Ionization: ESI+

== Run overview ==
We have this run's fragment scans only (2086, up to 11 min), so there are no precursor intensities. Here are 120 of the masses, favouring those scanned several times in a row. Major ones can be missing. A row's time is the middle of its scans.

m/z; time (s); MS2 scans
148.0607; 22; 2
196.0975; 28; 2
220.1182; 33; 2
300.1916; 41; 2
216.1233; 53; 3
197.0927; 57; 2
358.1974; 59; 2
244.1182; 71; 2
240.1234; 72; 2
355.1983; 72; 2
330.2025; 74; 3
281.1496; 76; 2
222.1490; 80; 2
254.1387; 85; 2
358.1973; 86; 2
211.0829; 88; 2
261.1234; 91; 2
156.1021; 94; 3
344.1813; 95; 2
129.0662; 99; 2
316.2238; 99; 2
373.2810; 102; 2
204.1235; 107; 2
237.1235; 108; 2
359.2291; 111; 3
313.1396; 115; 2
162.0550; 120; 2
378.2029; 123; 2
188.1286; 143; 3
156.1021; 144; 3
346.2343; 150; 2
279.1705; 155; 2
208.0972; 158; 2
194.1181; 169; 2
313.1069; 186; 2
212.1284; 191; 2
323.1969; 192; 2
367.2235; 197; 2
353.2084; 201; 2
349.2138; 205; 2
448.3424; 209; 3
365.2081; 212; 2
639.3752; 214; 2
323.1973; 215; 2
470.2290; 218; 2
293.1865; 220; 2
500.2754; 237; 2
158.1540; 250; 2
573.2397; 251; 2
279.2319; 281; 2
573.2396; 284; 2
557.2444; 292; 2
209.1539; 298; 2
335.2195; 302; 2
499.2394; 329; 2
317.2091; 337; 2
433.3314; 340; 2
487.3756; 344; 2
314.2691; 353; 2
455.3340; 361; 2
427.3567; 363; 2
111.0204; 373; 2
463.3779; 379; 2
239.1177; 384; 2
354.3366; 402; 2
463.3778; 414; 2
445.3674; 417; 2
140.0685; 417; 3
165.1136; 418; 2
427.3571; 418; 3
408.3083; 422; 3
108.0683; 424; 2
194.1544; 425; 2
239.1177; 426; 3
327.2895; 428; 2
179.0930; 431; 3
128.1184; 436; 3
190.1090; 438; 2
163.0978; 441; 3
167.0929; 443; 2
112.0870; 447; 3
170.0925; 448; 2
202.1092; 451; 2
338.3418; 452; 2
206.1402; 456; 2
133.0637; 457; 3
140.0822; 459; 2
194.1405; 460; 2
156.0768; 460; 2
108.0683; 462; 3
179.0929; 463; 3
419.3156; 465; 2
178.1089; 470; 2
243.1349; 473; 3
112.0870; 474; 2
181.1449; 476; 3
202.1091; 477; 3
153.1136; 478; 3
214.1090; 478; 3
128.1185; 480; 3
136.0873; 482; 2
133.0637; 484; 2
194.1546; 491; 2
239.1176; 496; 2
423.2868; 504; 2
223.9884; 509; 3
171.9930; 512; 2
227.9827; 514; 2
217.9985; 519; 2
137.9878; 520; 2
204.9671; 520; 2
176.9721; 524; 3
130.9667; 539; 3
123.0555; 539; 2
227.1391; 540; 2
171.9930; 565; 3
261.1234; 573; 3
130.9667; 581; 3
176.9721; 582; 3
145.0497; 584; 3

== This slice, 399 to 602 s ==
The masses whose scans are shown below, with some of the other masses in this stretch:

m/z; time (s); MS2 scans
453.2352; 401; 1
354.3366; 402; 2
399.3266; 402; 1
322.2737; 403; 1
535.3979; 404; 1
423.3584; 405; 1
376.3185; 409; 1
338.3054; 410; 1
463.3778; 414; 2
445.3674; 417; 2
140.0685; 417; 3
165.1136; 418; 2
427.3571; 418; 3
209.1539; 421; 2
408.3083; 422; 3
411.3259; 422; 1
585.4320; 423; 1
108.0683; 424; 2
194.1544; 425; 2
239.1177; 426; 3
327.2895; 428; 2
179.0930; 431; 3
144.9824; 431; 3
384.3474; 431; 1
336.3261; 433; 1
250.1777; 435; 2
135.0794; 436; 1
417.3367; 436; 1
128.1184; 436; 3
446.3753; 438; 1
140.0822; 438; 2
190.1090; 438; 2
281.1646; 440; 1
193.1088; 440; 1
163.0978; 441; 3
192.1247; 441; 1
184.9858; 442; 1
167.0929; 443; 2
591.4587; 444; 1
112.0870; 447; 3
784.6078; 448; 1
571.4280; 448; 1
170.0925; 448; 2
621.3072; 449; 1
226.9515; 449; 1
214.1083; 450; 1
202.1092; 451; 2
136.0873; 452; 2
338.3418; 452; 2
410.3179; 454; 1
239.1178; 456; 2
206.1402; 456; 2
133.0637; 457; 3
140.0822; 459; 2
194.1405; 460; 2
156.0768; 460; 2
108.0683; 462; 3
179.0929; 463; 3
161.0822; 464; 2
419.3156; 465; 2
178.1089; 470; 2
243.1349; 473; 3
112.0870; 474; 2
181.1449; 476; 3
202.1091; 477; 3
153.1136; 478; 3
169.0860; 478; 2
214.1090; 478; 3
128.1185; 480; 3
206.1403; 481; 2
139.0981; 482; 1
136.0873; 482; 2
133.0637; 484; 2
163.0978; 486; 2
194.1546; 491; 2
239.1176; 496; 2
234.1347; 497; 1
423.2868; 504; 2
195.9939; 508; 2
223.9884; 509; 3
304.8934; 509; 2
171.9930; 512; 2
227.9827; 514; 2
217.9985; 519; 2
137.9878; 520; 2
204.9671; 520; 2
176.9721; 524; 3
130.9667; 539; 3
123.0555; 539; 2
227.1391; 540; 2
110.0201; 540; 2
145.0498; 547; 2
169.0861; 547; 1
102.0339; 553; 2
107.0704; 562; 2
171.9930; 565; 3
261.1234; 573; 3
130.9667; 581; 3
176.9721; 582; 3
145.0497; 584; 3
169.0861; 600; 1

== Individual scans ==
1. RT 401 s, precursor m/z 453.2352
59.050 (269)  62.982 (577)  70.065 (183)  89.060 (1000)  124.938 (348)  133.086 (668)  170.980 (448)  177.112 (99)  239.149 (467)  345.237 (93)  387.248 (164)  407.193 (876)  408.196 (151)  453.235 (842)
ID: Mass differences fit C2H6O to 407.193. By mass alone: 133.086 C6H13O3+, 89.060 C4H9O2+, 70.065 C4H8N+, 59.050 C3H7O+. Possible markers: 133.086 (polyethylene glycol unit), 89.060 (polyethylene glycol unit), 70.065 (proline immonium).

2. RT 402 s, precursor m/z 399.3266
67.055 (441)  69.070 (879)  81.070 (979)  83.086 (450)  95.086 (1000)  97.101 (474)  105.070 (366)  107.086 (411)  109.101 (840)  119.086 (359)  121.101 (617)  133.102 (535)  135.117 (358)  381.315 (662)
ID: Composition C27H43O2+; not identified further. Estimated probability 0.98.
Peak formulas, by exact mass:
- 381.315 = C27H41O+ (loss of H2O)
- 135.117 = C10H15+
- 133.102 = C10H13+
- 121.101 = C9H13+
- 119.086 = C9H11+
- 109.101 = C8H13+
- 107.086 = C8H11+
- 105.070 = C8H9+
- 97.101 = C7H13+
- 95.086 = C7H11+
- 83.086 = C6H11+
- 81.070 = C6H9+
- 69.070 = C5H9+
- 67.055 = C5H7+

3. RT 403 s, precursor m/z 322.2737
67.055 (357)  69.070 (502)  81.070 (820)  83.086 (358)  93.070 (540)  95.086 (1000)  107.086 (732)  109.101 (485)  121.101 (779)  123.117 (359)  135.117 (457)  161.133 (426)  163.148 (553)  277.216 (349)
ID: Composition C20H36NO2+; not identified further. A better scan would help confirm this. Estimated probability 0.92.
Peak formulas, by exact mass:
- 277.216 = C18H29O2+ (loss of C2H7N)
- 163.148 = C12H19+
- 161.133 = C12H17+
- 135.117 = C10H15+
- 123.117 = C9H15+
- 121.101 = C9H13+
- 109.101 = C8H13+
- 107.086 = C8H11+
- 95.086 = C7H11+
- 93.070 = C7H9+
- 83.086 = C6H11+
- 81.070 = C6H9+
- 69.070 = C5H9+
- 67.055 = C5H7+

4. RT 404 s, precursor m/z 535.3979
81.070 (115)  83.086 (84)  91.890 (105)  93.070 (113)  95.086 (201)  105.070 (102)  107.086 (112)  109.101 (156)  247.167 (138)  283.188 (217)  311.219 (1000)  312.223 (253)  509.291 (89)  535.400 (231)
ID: By mass alone: 109.101 C8H13+, 107.086 C8H11+, 105.070 C8H9+, 95.086 C7H11+, 93.070 C7H9+, 83.086 C6H11+, 81.070 C6H9+.

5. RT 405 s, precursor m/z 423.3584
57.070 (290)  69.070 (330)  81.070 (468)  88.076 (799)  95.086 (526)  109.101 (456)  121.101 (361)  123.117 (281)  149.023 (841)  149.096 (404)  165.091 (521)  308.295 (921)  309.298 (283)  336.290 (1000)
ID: By mass alone: 149.096 C10H13O+, 123.117 C9H15+, 121.101 C9H13+, 109.101 C8H13+, 95.086 C7H11+, 88.076 C4H10NO+, 81.070 C6H9+, 69.070 C5H9+, 57.070 C4H9+.

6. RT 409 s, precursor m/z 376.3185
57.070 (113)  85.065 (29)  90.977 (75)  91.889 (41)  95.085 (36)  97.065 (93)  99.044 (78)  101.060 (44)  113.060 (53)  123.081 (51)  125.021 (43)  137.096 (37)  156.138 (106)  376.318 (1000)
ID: Composition C22H43NNaO2+; not identified further. Another ion of the same compound would help confirm this. Estimated probability 0.94.
Peak formulas, by exact mass:
- 376.318 = precursor
- 156.138 = C9H18NO+
- 137.096 = C9H13O+
- 123.081 = C8H11O+
- 113.060 = C6H9O2+
- 101.060 = C5H9O2+
- 99.044 = C5H7O2+
- 97.065 = C6H9O+
- 95.085 = C7H11+
- 85.065 = C5H9O+
- 57.070 = C4H9+

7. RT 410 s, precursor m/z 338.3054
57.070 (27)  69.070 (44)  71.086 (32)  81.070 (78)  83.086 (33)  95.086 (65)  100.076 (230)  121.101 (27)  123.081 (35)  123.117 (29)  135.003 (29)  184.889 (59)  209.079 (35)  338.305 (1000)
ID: Ion formula probably C21H40NO2+. Estimated probability 0.87.
Peak formulas, by exact mass:
- 338.305 = precursor
- 123.117 = C9H15+
- 123.081 = C8H11O+
- 121.101 = C9H13+
- 100.076 = C5H10NO+
- 95.086 = C7H11+
- 83.086 = C6H11+
- 81.070 = C6H9+
- 71.086 = C5H11+
- 69.070 = C5H9+
- 57.070 = C4H9+

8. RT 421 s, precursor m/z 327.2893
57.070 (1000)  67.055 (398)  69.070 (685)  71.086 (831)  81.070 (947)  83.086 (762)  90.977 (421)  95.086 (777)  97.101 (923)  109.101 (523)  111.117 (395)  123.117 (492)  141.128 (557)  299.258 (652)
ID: Composition C20H39O3+; not identified further. Estimated probability 1.00.
Peak formulas, by exact mass:
- 299.258 = C18H35O3+ (loss of C2H4)
- 141.128 = C9H17O+
- 123.117 = C9H15+
- 111.117 = C8H15+
- 109.101 = C8H13+
- 97.101 = C7H13+
- 95.086 = C7H11+
- 83.086 = C6H11+
- 81.070 = C6H9+
- 71.086 = C5H11+
- 69.070 = C5H9+
- 67.055 = C5H7+
- 57.070 = C4H9+

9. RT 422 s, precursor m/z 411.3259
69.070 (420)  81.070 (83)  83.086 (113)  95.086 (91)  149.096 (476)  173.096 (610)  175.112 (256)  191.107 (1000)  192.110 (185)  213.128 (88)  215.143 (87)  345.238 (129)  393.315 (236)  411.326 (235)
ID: Composition C28H43O2+; not identified further. Estimated probability 1.00. Class: Steroids and steroid derivatives.
Peak formulas, by exact mass:
- 411.326 = precursor
- 393.315 = C28H41O+ (loss of H2O)
- 215.143 = C15H19O+
- 213.128 = C15H17O+
- 191.107 = C12H15O2+
- 175.112 = C12H15O+
- 173.096 = C12H13O+
- 149.096 = C10H13O+
- 95.086 = C7H11+
- 83.086 = C6H11+
- 81.070 = C6H9+
- 69.070 = C5H9+

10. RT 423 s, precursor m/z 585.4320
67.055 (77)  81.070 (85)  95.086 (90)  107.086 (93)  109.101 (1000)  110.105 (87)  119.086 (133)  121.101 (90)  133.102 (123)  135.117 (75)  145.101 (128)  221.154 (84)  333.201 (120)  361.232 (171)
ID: [M+H]+ of C40H56O3; a weak lead is Antheraxanthin, CC(C=CC=C(C)C=CC1=C(C)CC(O)CC1(C)C)=CC=CC=C(C)C=CC=C(C)C=CC12OC1(C)CC(O)CC2(C)C or something close to it. Estimated probability 0.64. Class: Prenol lipids.
Peak formulas, by exact mass:
- 221.154 = C14H21O2+
- 145.101 = C11H13+
- 135.117 = C10H15+
- 133.102 = C10H13+
- 121.101 = C9H13+
- 119.086 = C9H11+
- 109.101 = C8H13+
- 107.086 = C8H11+
- 95.086 = C7H11+
- 81.070 = C6H9+
- 67.055 = C5H7+

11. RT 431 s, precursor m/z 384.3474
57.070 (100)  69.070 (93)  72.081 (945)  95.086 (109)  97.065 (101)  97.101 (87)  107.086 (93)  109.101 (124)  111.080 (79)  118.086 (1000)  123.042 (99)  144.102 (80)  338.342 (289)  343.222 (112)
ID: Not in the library, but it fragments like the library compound (CCCCCCCCCCCCCC(=O)NC(CCC)C(=O)O) offset by +56.0626 = +C4H8. So [M+H]+ of C23H45NO3. Likely change: C4H8 more (longer chain). The link is tentative.
Peak formulas, by exact mass:
- 338.342 = C22H44NO+ (loss of CH2O2)
- 118.086 = C5H12NO2+
- 109.101 = C8H13+
- 97.101 = C7H13+
- 95.086 = C7H11+
- 72.081 = C4H10N+
- 69.070 = C5H9+
- 57.070 = C4H9+

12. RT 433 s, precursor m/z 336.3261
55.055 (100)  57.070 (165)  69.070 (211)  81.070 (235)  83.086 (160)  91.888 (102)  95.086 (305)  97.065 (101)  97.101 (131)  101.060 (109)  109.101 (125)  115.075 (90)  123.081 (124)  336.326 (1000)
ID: Ion formula probably C22H42NO+. Estimated probability 0.82.
Peak formulas, by exact mass:
- 336.326 = precursor
- 123.081 = C8H11O+
- 109.101 = C8H13+
- 97.101 = C7H13+
- 97.065 = C6H9O+
- 95.086 = C7H11+
- 83.086 = C6H11+
- 81.070 = C6H9+
- 69.070 = C5H9+
- 57.070 = C4H9+
- 55.055 = C4H7+

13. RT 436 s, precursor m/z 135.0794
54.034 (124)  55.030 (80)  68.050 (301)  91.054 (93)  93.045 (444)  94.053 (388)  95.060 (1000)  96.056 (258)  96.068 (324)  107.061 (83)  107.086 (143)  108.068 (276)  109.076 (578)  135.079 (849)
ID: Mass differences fit HCN to 108.068, CO to 107.086. By mass alone: 107.086 C8H11+, 107.061 C6H7N2+, 96.056 C4H6N3+, 95.060 C5H7N2+, 93.045 C5H5N2+, 91.054 C7H7+, 68.050 C4H6N+.

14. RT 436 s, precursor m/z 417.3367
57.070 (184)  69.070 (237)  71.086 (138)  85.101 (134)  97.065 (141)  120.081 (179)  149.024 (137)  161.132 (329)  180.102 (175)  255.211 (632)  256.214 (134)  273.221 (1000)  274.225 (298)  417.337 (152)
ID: By mass alone: 120.081 C8H10N+, 97.065 C6H9O+, 85.101 C6H13+, 71.086 C5H11+, 69.070 C5H9+, 57.070 C4H9+. Possible markers: 120.081 (phenylalanine immonium).

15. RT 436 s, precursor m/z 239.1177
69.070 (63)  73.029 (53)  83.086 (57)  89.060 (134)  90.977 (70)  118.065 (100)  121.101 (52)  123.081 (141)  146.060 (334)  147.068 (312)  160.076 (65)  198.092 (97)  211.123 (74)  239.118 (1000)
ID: Ion C15H15N2O+, likely [M+H]+ of C15H14N2O; structure open. A better scan would help confirm this. Estimated probability 0.84.
Possible structures for C15H14N2O [M+H]+ (probability):
- 9% 1-methyl-3-(pyridin-4-ylmethyl)-3H-indol-2-one, CN1C(=O)C(Cc2ccncc2)c2ccccc21
- 3% 1-methyl-3-(pyridin-3-ylmethyl)-3H-indol-2-one, CN1C(=O)C(Cc2cccnc2)c2ccccc21
- 88% other
Peak formulas, by exact mass:
- 239.118 = precursor
- 211.123 = C14H15N2+ (loss of CO)
- 198.092 = C13H12NO+ (loss of C2H3N)
- 160.076 = C10H10NO+ (loss of C5H5N)
- 147.068 = C9H9NO+•
- 146.060 = C9H8NO+ (loss of C6H7N)
- 123.081 = C8H11O+
- 118.065 = C8H8N+
- 69.070 = C5H9+

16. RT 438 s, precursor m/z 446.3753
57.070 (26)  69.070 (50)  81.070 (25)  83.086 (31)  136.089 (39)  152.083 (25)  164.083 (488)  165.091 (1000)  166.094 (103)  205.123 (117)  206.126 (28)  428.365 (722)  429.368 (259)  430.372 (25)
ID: Candidate ion formulas, none certain: C27H48N3O2+, score 0.56. Top candidate: [M+H]+ of C27H47N3O2. Assuming C27H48N3O2+: assigned product ions: 428.365 C27H46N3O+, 205.123 C13H17O2+, 165.091 C10H13O2+, 69.070 C5H9+. Mass differences fit H2O to 428.365.

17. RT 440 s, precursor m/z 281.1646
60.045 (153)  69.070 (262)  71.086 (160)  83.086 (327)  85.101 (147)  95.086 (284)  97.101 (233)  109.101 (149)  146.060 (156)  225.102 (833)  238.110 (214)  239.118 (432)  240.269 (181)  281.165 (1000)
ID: Ion formula probably C18H21N2O+. A better scan would help confirm this. Estimated probability 0.74.
Peak formulas, by exact mass:
- 281.165 = precursor
- 239.118 = C15H15N2O+ (loss of C3H6)
- 238.110 = C15H14N2O+•
- 225.102 = C14H13N2O+ (loss of C4H8)
- 146.060 = C9H8NO+
- 109.101 = C8H13+
- 97.101 = C7H13+
- 95.086 = C7H11+
- 85.101 = C6H13+
- 83.086 = C6H11+
- 71.086 = C5H11+
- 69.070 = C5H9+
- 60.045 = C2H6NO+

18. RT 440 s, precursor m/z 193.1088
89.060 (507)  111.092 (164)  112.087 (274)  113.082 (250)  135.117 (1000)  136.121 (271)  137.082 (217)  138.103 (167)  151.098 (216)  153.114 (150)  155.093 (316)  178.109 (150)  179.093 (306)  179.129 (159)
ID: Ion formula probably C9H13N4O+. Another ion of the same compound would help confirm this. Estimated probability 0.70.
Peak formulas, by exact mass:
- 179.093 = C8H11N4O+ (loss of CH2)
- 155.093 = C6H11N4O+ (loss of C3H2)
- 151.098 = C7H11N4+ (loss of C2H2O)
- 138.103 = C7H12N3+ (loss of C2HNO)
- 137.082 = C6H9N4+ (loss of C3H4O)
- 113.082 = C4H9N4+ (loss of C5H4O)
- 112.087 = C5H10N3+ (loss of C4H3NO)
- 111.092 = C6H11N2+ (loss of C3H2N2O)

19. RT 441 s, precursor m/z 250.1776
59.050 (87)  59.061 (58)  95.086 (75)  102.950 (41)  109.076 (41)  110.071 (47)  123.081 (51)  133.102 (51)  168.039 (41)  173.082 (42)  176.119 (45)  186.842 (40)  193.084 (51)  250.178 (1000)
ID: Composition C13H25NNaO2+; not identified further. Another ion of the same compound would help confirm this.

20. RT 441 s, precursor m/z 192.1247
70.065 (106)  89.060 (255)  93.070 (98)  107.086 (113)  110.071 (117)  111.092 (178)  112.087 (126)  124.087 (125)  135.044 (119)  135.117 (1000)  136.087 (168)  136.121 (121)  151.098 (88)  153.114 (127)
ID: Ion formula probably C9H14N5+. A better scan would help confirm this. Some main peaks are unassigned, so the spectrum may be mixed.

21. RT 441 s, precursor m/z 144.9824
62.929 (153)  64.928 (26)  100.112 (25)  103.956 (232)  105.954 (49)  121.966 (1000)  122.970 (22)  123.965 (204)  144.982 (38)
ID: Reads as inorganic or metal-containing ion. Estimated probability 0.80.

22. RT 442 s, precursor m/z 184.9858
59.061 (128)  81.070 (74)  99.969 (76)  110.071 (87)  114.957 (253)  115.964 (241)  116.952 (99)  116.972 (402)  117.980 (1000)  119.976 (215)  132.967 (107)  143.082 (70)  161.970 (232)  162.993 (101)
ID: Reads as inorganic or metal-containing ion. A better scan would help confirm this. Estimated probability 0.78.

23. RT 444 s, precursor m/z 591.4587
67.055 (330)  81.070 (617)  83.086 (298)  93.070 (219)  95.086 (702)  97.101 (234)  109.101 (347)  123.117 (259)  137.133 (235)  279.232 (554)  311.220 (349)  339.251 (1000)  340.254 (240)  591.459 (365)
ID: By mass alone: 137.133 C10H17+, 123.117 C9H15+, 109.101 C8H13+, 97.101 C7H13+, 95.086 C7H11+, 93.070 C7H9+, 83.086 C6H11+, 81.070 C6H9+, 67.055 C5H7+.

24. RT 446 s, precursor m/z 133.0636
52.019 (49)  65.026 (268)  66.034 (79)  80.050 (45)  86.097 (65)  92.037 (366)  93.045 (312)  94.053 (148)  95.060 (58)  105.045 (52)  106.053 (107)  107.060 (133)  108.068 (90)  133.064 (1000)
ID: Mass differences fit HCN to 106.053. By mass alone: 105.045 C6H5N2+, 93.045 C5H5N2+, 86.097 C5H12N+, 66.034 C4H4N+. Possible markers: 86.097 (leucine or isoleucine immonium).

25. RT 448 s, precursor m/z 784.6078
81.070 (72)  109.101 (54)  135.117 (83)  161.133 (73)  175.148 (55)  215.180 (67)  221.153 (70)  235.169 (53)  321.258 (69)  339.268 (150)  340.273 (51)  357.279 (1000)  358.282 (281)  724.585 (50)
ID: Ion formula probably C48H82NO7+. Estimated probability 0.54.
Possible structures for C48H78O7 [M+NH4]+ (probability):
- 15% CC(CCC(=O)O)C1CCC2C3C(O)CC4CC(OC(=O)CCC(C)C5CCC6C7CCC8CC(O)CCC8(C)C7CC(O)C56C)CCC4(C)C3CCC12C
- 12% CC(CCC(=O)OC1CCC2(C)C(C1)CC(O)C1C2CCC2(C)C(C(C)CCC(=O)O)CCC12)C1CCC2C3C(O)CC4CC(O)CCC4(C)C3CCC12C
- 3% CC(CCC(=O)OC(=O)CCC(C)C1CCC2C3C(O)CC4CC(O)CCC4(C)C3CCC12C)C1CCC2C3C(O)CC4CC(O)CCC4(C)C3CCC12C
- 70% other
Peak formulas, by exact mass:
- 357.279 = C24H37O2+
- 339.268 = C24H35O+
- 321.258 = C24H33+
- 235.169 = C15H23O2+
- 221.153 = C14H21O2+
- 215.180 = C16H23+
- 175.148 = C13H19+
- 161.133 = C12H17+
- 135.117 = C10H15+
- 109.101 = C8H13+
- 81.070 = C6H9+

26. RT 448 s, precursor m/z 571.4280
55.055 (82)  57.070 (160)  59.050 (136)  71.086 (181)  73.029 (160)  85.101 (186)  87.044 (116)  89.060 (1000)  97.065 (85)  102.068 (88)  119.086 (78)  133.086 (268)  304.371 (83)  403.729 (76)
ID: By mass alone: 133.086 C6H13O3+, 119.086 C9H11+, 97.065 C6H9O+, 89.060 C4H9O2+, 87.044 C4H7O2+, 85.101 C6H13+, 73.029 C3H5O2+, 71.086 C5H11+, 59.050 C3H7O+, 57.070 C4H9+, 55.055 C4H7+. Possible markers: 133.086 (polyethylene glycol unit), 89.060 (polyethylene glycol unit).

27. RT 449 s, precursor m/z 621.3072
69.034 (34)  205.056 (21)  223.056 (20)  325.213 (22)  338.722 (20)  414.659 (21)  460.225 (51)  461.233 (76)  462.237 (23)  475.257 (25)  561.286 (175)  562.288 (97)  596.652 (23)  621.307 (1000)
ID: Ion formula probably C37H41N4O5+. Estimated probability 0.79.
Peak formulas, by exact mass:
- 621.307 = precursor
- 561.286 = C35H37N4O3+ (loss of C2H4O2)
- 325.213 = C17H29N2O4+
- 205.056 = C5H9N4O5+
- 69.034 = C4H5O+

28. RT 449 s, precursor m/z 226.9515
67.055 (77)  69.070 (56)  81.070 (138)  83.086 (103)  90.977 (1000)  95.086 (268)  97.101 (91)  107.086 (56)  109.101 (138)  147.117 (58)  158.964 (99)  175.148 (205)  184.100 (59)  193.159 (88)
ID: Reads as salt cluster ion. Estimated probability 0.95.

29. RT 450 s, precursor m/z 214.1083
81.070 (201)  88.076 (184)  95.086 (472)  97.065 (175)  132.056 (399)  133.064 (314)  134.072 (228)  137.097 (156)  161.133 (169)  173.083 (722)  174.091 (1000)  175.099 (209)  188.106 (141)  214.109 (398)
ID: Ion formula probably C11H12N5+. Estimated probability 0.57.
Peak formulas, by exact mass:
- 214.109 = precursor
- 188.106 = C10H12N4+•
- 175.099 = C9H11N4+ (loss of C2HN)
- 174.091 = C9H10N4+•
- 173.083 = C9H9N4+ (loss of C2H3N)
- 134.072 = C7H8N3+ (loss of C4H4N2)
- 133.064 = C7H7N3+•
- 132.056 = C7H6N3+ (loss of C4H6N2)
- 81.070 = C6H9+

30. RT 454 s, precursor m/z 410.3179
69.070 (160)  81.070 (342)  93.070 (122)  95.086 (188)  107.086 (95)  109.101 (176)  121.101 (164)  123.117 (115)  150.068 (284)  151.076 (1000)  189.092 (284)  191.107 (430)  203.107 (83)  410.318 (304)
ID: Precursor ion composition C28H42O2+; no structure assigned.
Peak formulas, by exact mass:
- 410.318 = precursor
- 203.107 = C13H15O2+
- 191.107 = C12H15O2+
- 189.092 = C12H13O2+
- 151.076 = C9H11O2+
- 150.068 = C9H10O2+•
- 123.117 = C9H15+
- 121.101 = C9H13+
- 109.101 = C8H13+
- 107.086 = C8H11+
- 95.086 = C7H11+
- 93.070 = C7H9+
- 81.070 = C6H9+
- 69.070 = C5H9+

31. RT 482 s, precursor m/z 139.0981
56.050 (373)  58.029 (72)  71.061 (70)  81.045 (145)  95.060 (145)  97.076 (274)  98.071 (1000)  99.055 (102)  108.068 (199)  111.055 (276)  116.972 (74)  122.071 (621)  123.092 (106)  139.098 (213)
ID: Composition C6H11N4+; not identified further. Estimated probability 1.00.
Peak formulas, by exact mass:
- 139.098 = precursor
- 122.071 = C6H8N3+ (loss of NH3)
- 98.071 = C4H8N3+ (loss of C2H3N)
- 97.076 = C5H9N2+ (loss of CH2N2)
- 95.060 = C5H7N2+ (loss of CH4N2)
- 81.045 = C4H5N2+ (loss of C2H6N2)
- 71.061 = C3H7N2+ (loss of C3H4N2)
- 56.050 = C3H6N+ (loss of C3H5N3)

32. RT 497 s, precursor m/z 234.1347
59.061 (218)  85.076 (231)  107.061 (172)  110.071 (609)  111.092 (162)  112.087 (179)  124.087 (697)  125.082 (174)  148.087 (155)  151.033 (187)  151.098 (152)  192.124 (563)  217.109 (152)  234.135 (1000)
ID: Ion formula probably C11H16N5O+. A better scan would help confirm this. Estimated probability 0.74.
Peak formulas, by exact mass:
- 234.135 = precursor
- 217.109 = C11H13N4O+ (loss of NH3)
- 192.124 = C9H14N5+ (loss of C2H2O)
- 151.098 = C7H11N4+ (loss of C4H5NO)
- 148.087 = C8H10N3+ (loss of C3H6N2O)
- 125.082 = C5H9N4+
- 124.087 = C6H10N3+
- 112.087 = C5H10N3+
- 111.092 = C6H11N2+
- 110.071 = C5H8N3+
- 107.061 = C6H7N2+
- 85.076 = C4H9N2+
- 59.061 = C2H7N2+

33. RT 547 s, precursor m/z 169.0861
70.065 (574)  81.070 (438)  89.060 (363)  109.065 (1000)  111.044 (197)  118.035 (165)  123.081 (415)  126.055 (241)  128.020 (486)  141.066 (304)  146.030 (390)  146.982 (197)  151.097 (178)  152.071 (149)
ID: Mass differences fit CH2O2 to 123.081, C2H4O2 to 109.065. By mass alone: 141.066 C6H9N2O2+, 126.055 C6H8NO2+, 123.081 C8H11O+, 111.044 C6H7O2+, 109.065 C7H9O+, 89.060 C4H9O2+, 81.070 C6H9+. Possible markers: 89.060 (polyethylene glycol unit).

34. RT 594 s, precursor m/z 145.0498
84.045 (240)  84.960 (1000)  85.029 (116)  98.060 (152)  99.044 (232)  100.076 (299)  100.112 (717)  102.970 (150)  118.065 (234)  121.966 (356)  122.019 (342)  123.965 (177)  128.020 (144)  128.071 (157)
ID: Composition C6H9O4+; not identified further. Some main peaks are unassigned, so the spectrum may be mixed.

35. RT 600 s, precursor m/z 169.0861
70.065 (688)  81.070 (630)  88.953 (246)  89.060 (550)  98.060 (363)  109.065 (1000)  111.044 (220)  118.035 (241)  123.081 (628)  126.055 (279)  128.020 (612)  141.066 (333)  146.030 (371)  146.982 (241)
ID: Mass differences fit CH2O2 to 123.081, C2H4O2 to 109.065. By mass alone: 141.066 C6H9N2O2+, 126.055 C6H8NO2+, 123.081 C8H11O+, 111.044 C6H7O2+, 109.065 C7H9O+, 98.060 C5H8NO+, 89.060 C4H9O2+, 81.070 C6H9+. Possible markers: 89.060 (polyethylene glycol unit).

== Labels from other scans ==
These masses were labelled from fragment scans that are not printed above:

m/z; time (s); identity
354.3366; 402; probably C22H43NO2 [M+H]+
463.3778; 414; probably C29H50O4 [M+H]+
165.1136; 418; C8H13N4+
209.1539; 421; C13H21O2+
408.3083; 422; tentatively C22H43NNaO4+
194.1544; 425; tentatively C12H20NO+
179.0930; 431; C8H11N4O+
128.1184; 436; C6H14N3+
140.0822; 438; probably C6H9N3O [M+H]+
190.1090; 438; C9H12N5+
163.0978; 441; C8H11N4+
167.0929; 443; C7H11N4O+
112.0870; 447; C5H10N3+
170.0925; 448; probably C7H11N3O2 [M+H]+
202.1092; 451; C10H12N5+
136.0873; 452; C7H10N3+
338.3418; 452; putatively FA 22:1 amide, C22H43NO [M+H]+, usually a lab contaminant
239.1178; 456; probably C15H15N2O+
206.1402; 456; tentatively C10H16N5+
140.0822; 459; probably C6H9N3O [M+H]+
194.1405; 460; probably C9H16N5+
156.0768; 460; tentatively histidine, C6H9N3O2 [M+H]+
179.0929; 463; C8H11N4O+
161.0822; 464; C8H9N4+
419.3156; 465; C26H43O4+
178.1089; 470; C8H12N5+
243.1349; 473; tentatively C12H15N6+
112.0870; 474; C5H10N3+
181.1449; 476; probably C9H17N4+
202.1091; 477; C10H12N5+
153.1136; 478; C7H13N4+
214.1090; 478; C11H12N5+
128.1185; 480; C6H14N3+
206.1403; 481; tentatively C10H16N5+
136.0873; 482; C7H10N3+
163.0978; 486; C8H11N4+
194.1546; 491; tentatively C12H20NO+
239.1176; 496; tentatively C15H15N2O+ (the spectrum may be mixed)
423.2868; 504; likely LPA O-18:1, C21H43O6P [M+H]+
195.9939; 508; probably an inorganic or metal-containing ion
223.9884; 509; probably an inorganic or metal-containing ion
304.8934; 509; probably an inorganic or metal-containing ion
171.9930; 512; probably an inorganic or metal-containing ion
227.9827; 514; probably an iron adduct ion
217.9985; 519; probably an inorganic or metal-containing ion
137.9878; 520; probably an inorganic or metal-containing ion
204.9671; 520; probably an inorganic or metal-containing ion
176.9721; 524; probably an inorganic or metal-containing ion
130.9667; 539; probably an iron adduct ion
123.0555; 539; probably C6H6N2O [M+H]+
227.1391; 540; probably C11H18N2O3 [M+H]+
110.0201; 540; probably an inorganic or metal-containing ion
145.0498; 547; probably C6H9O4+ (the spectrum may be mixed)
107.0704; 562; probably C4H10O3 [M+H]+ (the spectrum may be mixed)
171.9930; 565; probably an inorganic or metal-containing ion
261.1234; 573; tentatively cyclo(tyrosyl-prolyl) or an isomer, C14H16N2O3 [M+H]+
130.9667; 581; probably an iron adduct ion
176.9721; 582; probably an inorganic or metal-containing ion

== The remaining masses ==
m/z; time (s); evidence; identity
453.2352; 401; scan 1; no label
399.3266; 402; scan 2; C27H43O2+
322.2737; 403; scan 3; probably C20H36NO2+
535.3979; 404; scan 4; no label
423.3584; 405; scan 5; no label
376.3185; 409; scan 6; probably C22H43NNaO2+
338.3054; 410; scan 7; tentatively C21H40NO2+
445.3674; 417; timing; probably [M+H-H2O]+ of the molecule that gives 463.3778 (C29H50O4)
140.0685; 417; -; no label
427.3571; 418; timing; probably [M+H-2H2O]+ of the molecule that gives 463.3778 (C29H50O4)
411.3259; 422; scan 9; C28H43O2+
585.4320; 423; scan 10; tentatively Antheraxanthin or an isomer, C40H56O3 [M+H]+
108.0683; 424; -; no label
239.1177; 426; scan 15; probably C15H14N2O [M+H]+
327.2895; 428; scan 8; C20H39O3+
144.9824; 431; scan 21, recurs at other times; probably an inorganic or metal-containing ion (perhaps background, or a peak's tail)
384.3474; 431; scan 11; probably C23H45NO3 [M+H]+
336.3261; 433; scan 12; tentatively C22H42NO+
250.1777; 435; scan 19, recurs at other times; probably C13H25NNaO2+ (perhaps background, or a peak's tail)
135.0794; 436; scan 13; no label
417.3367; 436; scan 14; no label
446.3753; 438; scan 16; no label
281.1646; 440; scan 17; tentatively C18H21N2O+
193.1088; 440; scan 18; tentatively C9H13N4O+
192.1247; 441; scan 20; tentatively C9H14N5+ (the spectrum may be mixed)
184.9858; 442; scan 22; probably an inorganic or metal-containing ion
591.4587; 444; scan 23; no label
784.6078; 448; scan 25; tentatively C48H82NO7+
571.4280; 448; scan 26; no label
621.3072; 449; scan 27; tentatively C37H41N4O5+
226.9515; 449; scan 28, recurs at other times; probably a salt cluster ion (perhaps background, or a peak's tail)
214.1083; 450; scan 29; tentatively C11H12N5+
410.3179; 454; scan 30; C28H42O2+
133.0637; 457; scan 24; no label
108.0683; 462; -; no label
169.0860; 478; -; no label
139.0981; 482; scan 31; C6H11N4+
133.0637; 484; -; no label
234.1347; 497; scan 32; tentatively C11H16N5O+
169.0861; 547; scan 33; no label
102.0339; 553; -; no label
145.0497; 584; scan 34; probably C6H9O4+ (the spectrum may be mixed)
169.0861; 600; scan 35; no label

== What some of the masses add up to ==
- At 414 s, 3 masses probably come from one molecule, C29H50O4: 463.3778 [M+H]+, 445.3674 [M+H-H2O]+ and 427.3571 [M+H-2H2O]+.